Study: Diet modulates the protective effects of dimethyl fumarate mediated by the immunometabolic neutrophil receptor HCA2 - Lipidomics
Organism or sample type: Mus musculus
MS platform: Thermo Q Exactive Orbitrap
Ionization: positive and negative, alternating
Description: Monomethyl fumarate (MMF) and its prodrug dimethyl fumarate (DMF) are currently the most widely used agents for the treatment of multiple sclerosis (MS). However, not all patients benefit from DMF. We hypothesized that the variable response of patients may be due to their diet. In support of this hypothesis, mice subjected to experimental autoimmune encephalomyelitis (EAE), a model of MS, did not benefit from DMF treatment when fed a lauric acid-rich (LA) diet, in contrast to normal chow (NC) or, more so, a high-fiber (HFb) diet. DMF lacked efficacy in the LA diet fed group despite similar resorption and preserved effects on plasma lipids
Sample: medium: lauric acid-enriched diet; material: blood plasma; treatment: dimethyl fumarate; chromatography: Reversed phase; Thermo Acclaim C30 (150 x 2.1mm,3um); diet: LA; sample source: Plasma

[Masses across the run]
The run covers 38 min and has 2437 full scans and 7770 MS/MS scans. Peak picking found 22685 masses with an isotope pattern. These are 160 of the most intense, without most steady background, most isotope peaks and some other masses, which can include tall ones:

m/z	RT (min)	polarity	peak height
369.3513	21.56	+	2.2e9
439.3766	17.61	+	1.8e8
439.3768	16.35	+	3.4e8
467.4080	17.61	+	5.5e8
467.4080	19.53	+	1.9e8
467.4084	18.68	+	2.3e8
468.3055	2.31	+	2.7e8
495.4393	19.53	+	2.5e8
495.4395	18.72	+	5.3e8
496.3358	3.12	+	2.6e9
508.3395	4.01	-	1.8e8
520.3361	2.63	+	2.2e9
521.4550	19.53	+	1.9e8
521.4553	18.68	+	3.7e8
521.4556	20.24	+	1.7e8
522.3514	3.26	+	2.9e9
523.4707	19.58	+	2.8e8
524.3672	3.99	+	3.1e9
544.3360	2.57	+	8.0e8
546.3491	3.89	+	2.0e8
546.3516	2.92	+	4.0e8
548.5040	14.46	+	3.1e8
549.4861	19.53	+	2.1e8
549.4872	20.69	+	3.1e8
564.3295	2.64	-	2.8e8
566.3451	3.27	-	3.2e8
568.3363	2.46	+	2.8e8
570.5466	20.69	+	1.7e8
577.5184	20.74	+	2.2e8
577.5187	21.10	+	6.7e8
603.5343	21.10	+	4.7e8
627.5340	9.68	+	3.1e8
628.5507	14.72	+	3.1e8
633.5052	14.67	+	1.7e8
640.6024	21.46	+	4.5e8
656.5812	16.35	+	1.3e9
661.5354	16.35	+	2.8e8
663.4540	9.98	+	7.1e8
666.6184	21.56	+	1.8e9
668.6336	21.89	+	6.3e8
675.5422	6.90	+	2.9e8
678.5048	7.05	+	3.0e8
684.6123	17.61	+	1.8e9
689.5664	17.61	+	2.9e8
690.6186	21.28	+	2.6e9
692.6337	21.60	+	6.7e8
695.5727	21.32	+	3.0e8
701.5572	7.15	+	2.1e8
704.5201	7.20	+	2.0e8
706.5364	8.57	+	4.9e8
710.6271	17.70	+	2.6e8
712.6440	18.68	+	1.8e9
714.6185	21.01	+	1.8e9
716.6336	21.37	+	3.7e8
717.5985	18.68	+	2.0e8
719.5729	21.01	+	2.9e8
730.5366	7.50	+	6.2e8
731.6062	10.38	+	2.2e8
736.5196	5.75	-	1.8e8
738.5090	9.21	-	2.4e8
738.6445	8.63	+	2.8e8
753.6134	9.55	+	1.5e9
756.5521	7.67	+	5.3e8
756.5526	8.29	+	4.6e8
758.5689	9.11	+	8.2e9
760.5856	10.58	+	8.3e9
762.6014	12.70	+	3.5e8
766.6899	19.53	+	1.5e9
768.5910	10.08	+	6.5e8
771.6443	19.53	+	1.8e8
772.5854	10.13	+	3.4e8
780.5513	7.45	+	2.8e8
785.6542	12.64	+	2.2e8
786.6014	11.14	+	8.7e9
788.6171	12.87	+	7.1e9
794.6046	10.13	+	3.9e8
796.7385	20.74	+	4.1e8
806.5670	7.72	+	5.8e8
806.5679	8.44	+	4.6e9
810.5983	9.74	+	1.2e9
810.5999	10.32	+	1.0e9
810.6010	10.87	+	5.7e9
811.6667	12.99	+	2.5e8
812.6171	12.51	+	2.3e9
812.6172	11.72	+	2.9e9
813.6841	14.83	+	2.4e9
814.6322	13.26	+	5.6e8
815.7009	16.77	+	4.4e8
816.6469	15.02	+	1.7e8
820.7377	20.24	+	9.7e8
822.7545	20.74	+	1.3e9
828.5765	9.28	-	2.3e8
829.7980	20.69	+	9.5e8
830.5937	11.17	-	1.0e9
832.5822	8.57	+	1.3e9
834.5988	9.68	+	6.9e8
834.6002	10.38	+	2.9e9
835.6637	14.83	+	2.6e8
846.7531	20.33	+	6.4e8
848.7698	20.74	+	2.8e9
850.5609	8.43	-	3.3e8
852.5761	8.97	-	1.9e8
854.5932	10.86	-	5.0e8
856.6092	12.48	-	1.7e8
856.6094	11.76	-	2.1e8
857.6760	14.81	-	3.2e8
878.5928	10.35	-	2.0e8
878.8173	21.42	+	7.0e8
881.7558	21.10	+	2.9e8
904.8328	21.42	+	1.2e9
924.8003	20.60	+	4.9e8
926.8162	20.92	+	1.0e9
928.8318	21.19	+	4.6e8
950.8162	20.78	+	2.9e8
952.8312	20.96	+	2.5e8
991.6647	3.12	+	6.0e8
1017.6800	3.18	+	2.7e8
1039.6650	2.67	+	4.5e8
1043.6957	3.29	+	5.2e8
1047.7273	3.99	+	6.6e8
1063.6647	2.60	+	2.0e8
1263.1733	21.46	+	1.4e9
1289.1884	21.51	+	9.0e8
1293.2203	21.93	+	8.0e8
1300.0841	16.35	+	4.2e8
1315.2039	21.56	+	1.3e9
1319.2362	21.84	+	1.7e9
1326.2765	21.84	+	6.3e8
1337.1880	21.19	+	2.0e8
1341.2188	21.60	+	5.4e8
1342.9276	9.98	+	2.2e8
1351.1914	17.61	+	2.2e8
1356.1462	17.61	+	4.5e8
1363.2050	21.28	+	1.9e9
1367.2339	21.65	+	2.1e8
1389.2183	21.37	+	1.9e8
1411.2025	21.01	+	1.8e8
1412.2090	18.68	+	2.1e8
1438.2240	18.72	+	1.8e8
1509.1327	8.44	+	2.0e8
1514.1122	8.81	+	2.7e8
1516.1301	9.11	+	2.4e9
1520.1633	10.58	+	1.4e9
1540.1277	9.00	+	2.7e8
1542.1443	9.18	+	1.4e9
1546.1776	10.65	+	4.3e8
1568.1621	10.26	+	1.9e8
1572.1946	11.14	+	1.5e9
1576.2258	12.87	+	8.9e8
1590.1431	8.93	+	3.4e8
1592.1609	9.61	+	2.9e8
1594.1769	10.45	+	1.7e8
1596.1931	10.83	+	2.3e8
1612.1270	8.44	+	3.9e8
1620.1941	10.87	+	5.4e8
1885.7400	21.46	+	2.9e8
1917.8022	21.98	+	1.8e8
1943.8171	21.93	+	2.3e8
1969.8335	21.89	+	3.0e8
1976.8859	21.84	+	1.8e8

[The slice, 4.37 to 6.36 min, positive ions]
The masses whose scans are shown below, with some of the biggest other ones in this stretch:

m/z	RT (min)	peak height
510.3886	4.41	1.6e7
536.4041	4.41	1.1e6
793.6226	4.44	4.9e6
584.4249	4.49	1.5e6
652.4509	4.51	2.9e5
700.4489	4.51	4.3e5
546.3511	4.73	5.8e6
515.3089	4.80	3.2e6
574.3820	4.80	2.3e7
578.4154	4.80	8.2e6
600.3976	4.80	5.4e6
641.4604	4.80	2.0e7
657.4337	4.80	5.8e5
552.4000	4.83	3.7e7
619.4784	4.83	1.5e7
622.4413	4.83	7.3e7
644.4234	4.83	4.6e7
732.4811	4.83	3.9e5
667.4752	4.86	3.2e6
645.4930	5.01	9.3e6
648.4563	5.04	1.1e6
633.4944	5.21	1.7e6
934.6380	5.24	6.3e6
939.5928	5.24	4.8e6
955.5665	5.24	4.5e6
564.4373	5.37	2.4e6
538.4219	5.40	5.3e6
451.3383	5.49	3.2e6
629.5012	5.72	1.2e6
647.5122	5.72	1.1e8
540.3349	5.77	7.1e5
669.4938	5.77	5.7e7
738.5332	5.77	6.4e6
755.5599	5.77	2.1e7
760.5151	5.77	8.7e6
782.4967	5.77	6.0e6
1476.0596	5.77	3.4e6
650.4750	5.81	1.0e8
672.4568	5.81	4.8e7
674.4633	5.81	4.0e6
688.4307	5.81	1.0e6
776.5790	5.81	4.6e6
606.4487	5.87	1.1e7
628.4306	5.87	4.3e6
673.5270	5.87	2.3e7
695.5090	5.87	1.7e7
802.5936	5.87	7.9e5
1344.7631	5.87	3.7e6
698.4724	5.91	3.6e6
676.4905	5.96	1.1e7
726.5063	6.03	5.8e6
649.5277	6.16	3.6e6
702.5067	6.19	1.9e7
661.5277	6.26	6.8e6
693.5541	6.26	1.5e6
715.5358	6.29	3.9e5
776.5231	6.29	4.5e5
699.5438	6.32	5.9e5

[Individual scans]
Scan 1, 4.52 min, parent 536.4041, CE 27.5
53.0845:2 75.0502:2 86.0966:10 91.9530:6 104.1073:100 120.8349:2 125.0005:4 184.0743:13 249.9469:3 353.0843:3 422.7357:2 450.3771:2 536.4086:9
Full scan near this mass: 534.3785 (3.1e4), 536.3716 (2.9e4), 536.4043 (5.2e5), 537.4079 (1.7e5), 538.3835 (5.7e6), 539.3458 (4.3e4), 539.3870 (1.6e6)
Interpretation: Likely formula C28H58NO6P ([M+H]+, ion C28H59NO6P+). Likely class: Glycerophospholipids.
Fragment ions:
536.4086 = C28H59NO6P+ precursor
184.0743 = C5H15NO4P+
104.1073 = C5H14NO+
86.0966 = C5H12N+

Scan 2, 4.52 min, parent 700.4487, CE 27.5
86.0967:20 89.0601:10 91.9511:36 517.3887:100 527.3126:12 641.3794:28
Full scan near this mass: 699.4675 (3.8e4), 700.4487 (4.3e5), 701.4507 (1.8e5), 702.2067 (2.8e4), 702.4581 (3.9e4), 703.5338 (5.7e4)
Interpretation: Probably PC 27:1;O, C35H68NO9P, as [M+Na]+.
Fragment ions:
641.3794 = C32H59NaO9P+ (C3H9N lost)
527.3126 = C26H49NaO7P+
86.0967 = C5H12N+

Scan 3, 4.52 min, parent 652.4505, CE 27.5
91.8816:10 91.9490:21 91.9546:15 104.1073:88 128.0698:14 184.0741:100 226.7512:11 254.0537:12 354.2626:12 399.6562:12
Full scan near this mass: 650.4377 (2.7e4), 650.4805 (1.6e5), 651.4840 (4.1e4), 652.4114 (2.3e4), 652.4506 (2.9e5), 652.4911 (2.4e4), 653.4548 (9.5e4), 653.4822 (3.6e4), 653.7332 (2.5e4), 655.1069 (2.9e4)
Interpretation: By mass alone: 104.1073 C5H14NO+. Commonly read as 104.1073 (choline), though other structures fit. Ranked ion formulas (unconfirmed): C33H67NO9P+, score 0.13.

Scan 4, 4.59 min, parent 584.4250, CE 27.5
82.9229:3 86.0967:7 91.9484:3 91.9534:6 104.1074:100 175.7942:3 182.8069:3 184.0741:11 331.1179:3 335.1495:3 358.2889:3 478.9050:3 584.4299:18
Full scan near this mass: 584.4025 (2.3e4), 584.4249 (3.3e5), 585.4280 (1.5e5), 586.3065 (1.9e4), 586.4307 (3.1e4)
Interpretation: By mass alone: 104.1074 C5H14NO+, 86.0967 C5H12N+. Commonly read as 104.1074 (choline), though other structures fit.

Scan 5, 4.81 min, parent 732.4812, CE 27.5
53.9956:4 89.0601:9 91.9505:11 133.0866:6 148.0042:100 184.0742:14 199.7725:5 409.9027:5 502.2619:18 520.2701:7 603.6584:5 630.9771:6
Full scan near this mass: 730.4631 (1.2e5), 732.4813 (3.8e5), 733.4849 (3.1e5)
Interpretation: By mass alone: 89.0601 C4H9O2+. Ranked ion formulas (unconfirmed): C38H71NO10P+, score 0.34; C45H66NO7+, score 0.09.

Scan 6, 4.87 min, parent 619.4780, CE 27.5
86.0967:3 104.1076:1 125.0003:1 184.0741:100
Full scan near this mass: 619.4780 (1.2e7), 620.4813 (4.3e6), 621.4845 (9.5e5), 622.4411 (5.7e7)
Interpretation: [M+H]+ of SM 28:1;O2, C33H67N2O6P.
Fragment ions:
184.0741 = C5H15NO4P+

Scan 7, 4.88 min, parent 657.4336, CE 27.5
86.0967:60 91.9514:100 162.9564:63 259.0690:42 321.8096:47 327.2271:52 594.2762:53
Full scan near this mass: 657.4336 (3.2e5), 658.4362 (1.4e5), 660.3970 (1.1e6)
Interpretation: Appears at about the same time as scan 6, and together they fit one molecule, C33H67N2O6P, as [M+H]+ there and [M+K]+ here. So this ion is probably C33H67KN2O6P+.

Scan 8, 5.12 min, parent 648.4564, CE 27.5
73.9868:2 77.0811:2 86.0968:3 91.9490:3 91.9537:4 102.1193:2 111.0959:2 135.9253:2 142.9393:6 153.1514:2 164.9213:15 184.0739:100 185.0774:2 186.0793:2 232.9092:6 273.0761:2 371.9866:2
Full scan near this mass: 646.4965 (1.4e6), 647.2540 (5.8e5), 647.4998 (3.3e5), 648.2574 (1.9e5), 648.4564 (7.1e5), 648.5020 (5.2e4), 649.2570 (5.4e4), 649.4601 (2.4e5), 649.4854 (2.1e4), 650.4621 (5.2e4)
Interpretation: PC 26:1, C34H66NO8P, [M+H]+; phosphatidylcholine by its class-specific fragments.
Fragment ions:
184.0739 = C5H15NO4P+

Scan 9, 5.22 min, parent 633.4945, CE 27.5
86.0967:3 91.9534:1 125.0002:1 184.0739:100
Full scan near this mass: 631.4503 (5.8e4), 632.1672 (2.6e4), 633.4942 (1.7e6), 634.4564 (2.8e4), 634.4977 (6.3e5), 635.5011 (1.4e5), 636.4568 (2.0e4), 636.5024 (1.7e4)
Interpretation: Probably SM 29:1;O2, C34H69N2O6P, as [M+H]+.
Fragment ions:
184.0739 = C5H15NO4P+

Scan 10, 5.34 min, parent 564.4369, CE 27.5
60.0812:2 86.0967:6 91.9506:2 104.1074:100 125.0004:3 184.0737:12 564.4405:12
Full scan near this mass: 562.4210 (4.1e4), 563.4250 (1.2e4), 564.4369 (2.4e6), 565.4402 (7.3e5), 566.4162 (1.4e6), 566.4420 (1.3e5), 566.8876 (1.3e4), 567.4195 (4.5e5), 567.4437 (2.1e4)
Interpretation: Likely formula C30H62NO6P ([M+H]+, ion C30H63NO6P+). Likely class: Glycerophospholipids.
Fragment ions:
564.4405 = C30H63NO6P+ precursor
184.0737 = C5H15NO4P+
104.1074 = C5H14NO+
86.0967 = C5H12N+

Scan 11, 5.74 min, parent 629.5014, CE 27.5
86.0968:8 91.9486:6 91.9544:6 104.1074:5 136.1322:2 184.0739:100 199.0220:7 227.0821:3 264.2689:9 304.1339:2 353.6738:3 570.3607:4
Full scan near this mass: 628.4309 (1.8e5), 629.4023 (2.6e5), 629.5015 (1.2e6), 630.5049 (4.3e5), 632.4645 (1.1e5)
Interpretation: Likely formula C35H71N2O6P ([M+H-H2O]+, ion C35H70N2O5P+).
Fragment ions:
264.2689 = C18H34N+
184.0739 = C5H15NO4P+
104.1074 = C5H14NO+
86.0968 = C5H12N+

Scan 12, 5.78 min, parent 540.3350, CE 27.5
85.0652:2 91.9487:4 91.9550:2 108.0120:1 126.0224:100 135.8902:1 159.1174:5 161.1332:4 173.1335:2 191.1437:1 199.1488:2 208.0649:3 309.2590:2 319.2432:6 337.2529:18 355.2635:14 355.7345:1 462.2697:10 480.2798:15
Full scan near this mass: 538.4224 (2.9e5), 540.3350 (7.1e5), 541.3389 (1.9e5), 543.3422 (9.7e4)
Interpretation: Likely formula C29H49NO6S ([M+H]+, ion C29H50NO6S+). Likely class: Steroids and steroid derivatives.
Fragment ions:
480.2798 = C26H42NO5S+ (C3H8O lost)
462.2697 = C26H40NO4S+
355.2635 = C24H35O2+
159.1174 = C12H15+
126.0224 = C2H8NO3S+
Possible structures for C29H49NO6S [M+H]+ (probability):
CC(C)OC1CCC2(C)C(CC(=O)C3C2CCC2(C)C(C(C)CCC(=O)NCCS(=O)(=O)O)CCC32)C1 (in silico) (14%)
other (86%)

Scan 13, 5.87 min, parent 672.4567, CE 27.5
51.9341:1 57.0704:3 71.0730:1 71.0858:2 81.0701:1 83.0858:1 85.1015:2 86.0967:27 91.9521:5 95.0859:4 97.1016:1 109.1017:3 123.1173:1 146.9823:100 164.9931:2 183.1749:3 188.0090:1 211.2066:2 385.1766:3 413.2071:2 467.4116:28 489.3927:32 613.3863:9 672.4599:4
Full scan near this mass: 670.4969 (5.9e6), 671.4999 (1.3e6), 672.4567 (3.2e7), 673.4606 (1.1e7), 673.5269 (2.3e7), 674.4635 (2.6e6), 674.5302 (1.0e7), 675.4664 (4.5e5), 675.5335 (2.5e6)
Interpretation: The ion is C34H68NNaO8P+. Likely class: Glycerophospholipids.
Fragment ions:
672.4599 = C34H68NNaO8P+ precursor
613.3863 = C31H59NaO8P+ (C3H9N lost)
146.9823 = C2H5NaO4P+
95.0859 = C7H11+
86.0967 = C5H12N+

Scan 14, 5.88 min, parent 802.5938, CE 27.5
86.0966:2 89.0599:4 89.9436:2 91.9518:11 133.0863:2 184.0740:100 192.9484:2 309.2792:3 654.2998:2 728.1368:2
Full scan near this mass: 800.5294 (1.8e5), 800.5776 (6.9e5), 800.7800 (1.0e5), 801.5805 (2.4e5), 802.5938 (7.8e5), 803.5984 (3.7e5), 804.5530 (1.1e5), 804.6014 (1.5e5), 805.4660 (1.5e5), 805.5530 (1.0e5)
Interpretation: Probably PC 36:2;O, C44H84NO9P, as [M+H]+. A better scan would help confirm this.
Fragment ions:
184.0740 = C5H15NO4P+

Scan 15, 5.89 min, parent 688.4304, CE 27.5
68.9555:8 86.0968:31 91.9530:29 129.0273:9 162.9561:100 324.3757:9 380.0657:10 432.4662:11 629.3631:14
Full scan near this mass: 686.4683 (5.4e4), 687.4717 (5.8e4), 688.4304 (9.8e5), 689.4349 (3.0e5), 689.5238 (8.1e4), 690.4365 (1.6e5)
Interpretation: Appears at about the same time as scan 13, and the two masses fit one molecule, C34H68NO8P, as [M+Na]+ there and [M+K]+ here. The ion is then C34H68KNO8P+.
Fragment ions:
629.3631 = C31H59KO8P+ (C3H9N lost)
162.9561 = C2H5KO4P+
86.0968 = C5H12N+

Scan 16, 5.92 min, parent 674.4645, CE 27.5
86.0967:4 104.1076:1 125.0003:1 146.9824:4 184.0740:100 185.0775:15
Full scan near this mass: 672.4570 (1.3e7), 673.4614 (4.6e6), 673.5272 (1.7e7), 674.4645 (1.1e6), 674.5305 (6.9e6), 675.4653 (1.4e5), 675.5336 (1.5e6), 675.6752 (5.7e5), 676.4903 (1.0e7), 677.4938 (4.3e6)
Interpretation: Best ion formula, uncertain: C34H68NNaO8P+. What was isolated is the M+2 isotope of that ion. The spectrum may be mixed.

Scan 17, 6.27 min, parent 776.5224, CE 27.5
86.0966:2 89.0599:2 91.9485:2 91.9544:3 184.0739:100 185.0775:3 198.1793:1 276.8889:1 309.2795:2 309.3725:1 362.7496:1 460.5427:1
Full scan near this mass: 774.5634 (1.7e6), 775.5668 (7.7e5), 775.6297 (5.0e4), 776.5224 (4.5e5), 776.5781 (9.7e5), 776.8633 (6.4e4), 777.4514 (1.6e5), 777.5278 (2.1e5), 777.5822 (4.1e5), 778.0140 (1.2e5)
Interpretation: Likely formula C44H74NO8P ([M+H]+, ion C44H75NO8P+).
Fragment ions:
184.0739 = C5H15NO4P+

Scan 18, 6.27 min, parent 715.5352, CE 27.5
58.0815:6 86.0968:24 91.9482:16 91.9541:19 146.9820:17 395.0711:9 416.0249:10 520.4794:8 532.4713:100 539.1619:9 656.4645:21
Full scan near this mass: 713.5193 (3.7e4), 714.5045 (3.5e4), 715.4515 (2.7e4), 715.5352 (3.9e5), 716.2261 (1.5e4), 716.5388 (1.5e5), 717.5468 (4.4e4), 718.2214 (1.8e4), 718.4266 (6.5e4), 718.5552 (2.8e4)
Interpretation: Likely formula C37H77N2O7P ([M+Na]+, ion C37H77N2NaO7P+). Likely class: Sphingolipids.
Fragment ions:
656.4645 = C34H68NNaO7P+ (C3H9N lost)
86.0968 = C5H12N+

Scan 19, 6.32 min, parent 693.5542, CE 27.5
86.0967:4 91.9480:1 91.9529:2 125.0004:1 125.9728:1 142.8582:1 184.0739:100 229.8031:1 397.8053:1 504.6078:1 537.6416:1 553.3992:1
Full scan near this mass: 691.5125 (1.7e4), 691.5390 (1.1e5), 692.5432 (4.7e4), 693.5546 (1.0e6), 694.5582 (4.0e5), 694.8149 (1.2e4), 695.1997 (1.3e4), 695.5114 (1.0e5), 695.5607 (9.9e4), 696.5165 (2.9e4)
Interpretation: Elutes with scan 18, and the two masses fit one molecule, C37H77N2O7P, as [M+Na]+ there and [M+H]+ here. Probably SM 32:0;O3, C37H77N2O7P, as [M+H]+. Another ion of the same compound would help confirm this.
Fragment ions:
184.0739 = C5H15NO4P+

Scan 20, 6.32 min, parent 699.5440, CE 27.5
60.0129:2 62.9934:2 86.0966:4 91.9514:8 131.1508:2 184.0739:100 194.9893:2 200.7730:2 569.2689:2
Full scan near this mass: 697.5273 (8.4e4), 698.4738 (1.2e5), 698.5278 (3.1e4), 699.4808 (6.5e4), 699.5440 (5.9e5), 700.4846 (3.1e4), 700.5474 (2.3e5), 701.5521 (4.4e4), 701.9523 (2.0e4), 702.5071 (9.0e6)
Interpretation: Fragments are those of a sphingomyelin. Mass fits SM 34:3;O2, C39H75N2O6P, as [M+H]+.
Fragment ions:
184.0739 = C5H15NO4P+
86.0966 = C5H12N+

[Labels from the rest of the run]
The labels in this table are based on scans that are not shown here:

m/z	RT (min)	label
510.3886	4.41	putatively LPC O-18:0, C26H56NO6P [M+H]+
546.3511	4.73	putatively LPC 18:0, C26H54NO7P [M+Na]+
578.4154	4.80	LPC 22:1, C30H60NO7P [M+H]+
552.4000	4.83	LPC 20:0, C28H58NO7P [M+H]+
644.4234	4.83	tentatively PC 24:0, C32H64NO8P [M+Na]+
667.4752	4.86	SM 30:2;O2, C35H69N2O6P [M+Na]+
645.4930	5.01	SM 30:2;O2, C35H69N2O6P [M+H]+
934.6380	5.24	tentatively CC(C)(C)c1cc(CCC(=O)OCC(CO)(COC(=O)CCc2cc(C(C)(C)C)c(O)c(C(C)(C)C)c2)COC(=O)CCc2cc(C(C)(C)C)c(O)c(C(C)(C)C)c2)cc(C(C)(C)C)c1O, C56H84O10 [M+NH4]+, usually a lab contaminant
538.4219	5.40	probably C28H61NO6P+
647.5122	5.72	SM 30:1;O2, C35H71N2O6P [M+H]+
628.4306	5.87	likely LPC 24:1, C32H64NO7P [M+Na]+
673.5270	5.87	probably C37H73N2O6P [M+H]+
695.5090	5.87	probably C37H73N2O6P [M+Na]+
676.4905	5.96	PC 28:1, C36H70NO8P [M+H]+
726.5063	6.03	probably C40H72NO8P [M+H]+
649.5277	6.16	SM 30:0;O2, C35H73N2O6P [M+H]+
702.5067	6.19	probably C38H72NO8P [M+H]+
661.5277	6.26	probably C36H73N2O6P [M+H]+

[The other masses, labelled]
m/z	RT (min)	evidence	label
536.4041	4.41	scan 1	probably C28H58NO6P [M+H]+
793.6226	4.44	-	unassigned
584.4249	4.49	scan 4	unassigned
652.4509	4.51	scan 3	unassigned
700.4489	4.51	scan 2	likely PC 27:1;O, C35H68NO9P [M+Na]+
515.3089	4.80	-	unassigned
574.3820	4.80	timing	probably [M+Na]+ of the molecule that gives 552.4000 (LPC 20:0)
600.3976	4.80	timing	probably [M+Na]+ of the molecule that gives 578.4154 (LPC 22:1)
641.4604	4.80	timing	probably [M+Na]+ of the molecule that gives 619.4784 (SM 28:1;O2)
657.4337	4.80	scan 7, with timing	probably [M+K]+ of the molecule that gives 619.4784 (SM 28:1;O2)
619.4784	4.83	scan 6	SM 28:1;O2, C33H67N2O6P [M+H]+
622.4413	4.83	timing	probably [M+H]+ of the molecule that gives 644.4234 (tentatively PC 24:0)
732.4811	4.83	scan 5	unassigned
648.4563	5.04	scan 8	PC 26:1, C34H66NO8P [M+H]+
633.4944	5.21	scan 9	likely SM 29:1;O2, C34H69N2O6P [M+H]+
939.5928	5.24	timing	probably [M+Na]+ of the molecule that gives 934.6380 (C56H84O10), usually a lab contaminant
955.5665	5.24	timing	probably [M+K]+ of the molecule that gives 934.6380 (C56H84O10), usually a lab contaminant
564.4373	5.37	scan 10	probably C30H62NO6P [M+H]+
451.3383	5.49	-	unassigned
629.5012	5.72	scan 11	probably C35H71N2O6P [M+H-H2O]+
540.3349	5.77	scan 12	probably C29H49NO6S [M+H]+
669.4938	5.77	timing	probably [M+Na]+ of the molecule that gives 647.5122 (SM 30:1;O2)
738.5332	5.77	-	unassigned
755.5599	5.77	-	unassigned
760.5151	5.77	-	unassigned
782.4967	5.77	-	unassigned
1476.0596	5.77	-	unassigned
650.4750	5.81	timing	probably [M+H]+ of the molecule that gives 672.4568 (C34H68NO8P)
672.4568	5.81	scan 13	C34H68NNaO8P+, which with 650.4750 and 688.4307 fits [M+Na]+ of C34H68NO8P
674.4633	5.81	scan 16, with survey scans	probably an isotope peak of 672.4568
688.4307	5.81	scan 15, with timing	probably [M+K]+ of the molecule that gives 672.4568 (C34H68NO8P)
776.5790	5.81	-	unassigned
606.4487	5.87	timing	probably [M+H]+ of the molecule that gives 628.4306 (likely LPC 24:1)
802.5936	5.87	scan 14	likely PC 36:2;O, C44H84NO9P [M+H]+
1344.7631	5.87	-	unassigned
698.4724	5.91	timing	probably [M+Na]+ of the molecule that gives 676.4905 (PC 28:1)
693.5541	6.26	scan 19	likely SM 32:0;O3, C37H77N2O7P [M+H]+
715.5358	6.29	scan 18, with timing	probably [M+Na]+ of the molecule that gives 693.5541 (likely SM 32:0;O3)
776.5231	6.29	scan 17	probably C44H74NO8P [M+H]+
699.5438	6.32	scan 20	SM 34:3;O2, C39H75N2O6P [M+H]+

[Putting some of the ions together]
- At 4.80 min, 2 masses probably come from one molecule, LPC 22:1 (C30H60NO7P): 578.4154 [M+H]+ and 600.3976 [M+Na]+.
- At 4.83 min, 3 masses probably come from one molecule, SM 28:1;O2 (C33H67N2O6P): 619.4784 [M+H]+, 641.4604 [M+Na]+ and 657.4337 [M+K]+.
- At 4.83 min, 2 masses probably come from one molecule, LPC 20:0 (C28H58NO7P): 552.4000 [M+H]+ and 574.3820 [M+Na]+.
- At 4.83 min, 2 masses probably come from one molecule, tentatively PC 24:0 (C32H64NO8P): 644.4234 [M+Na]+ and 622.4413 [M+H]+.
- At 5.24 min, 3 masses probably come from one molecule, tentatively CC(C)(C)c1cc(CCC(=O)OCC(CO)(COC(=O)CCc2cc(C(C)(C)C)c(O)c(C(C)(C)C)c2)COC(=O)CCc2cc(C(C)(C)C)c(O)c(C(C)(C)C)c2)cc(C(C)(C)C)c1O (C56H84O10), usually a lab contaminant: 934.6380 [M+NH4]+, 939.5928 [M+Na]+ and 955.5665 [M+K]+.
- At 5.72 min, 2 masses probably come from one molecule, SM 30:1;O2 (C35H71N2O6P): 647.5122 [M+H]+ and 669.4938 [M+Na]+.
- At 5.81 min, 3 masses probably come from one molecule, C34H68NO8P: 672.4568 [M+Na]+, 650.4750 [M+H]+ and 688.4307 [M+K]+.
- At 5.87 min, 2 masses probably come from one molecule, likely LPC 24:1 (C32H64NO7P): 628.4306 [M+Na]+ and 606.4487 [M+H]+.
- At 5.96 min, 2 masses probably come from one molecule, PC 28:1 (C36H70NO8P): 676.4905 [M+H]+ and 698.4724 [M+Na]+.
- At 6.26 min, 2 masses probably come from one molecule, likely SM 32:0;O3 (C37H77N2O7P): 693.5541 [M+H]+ and 715.5358 [M+Na]+.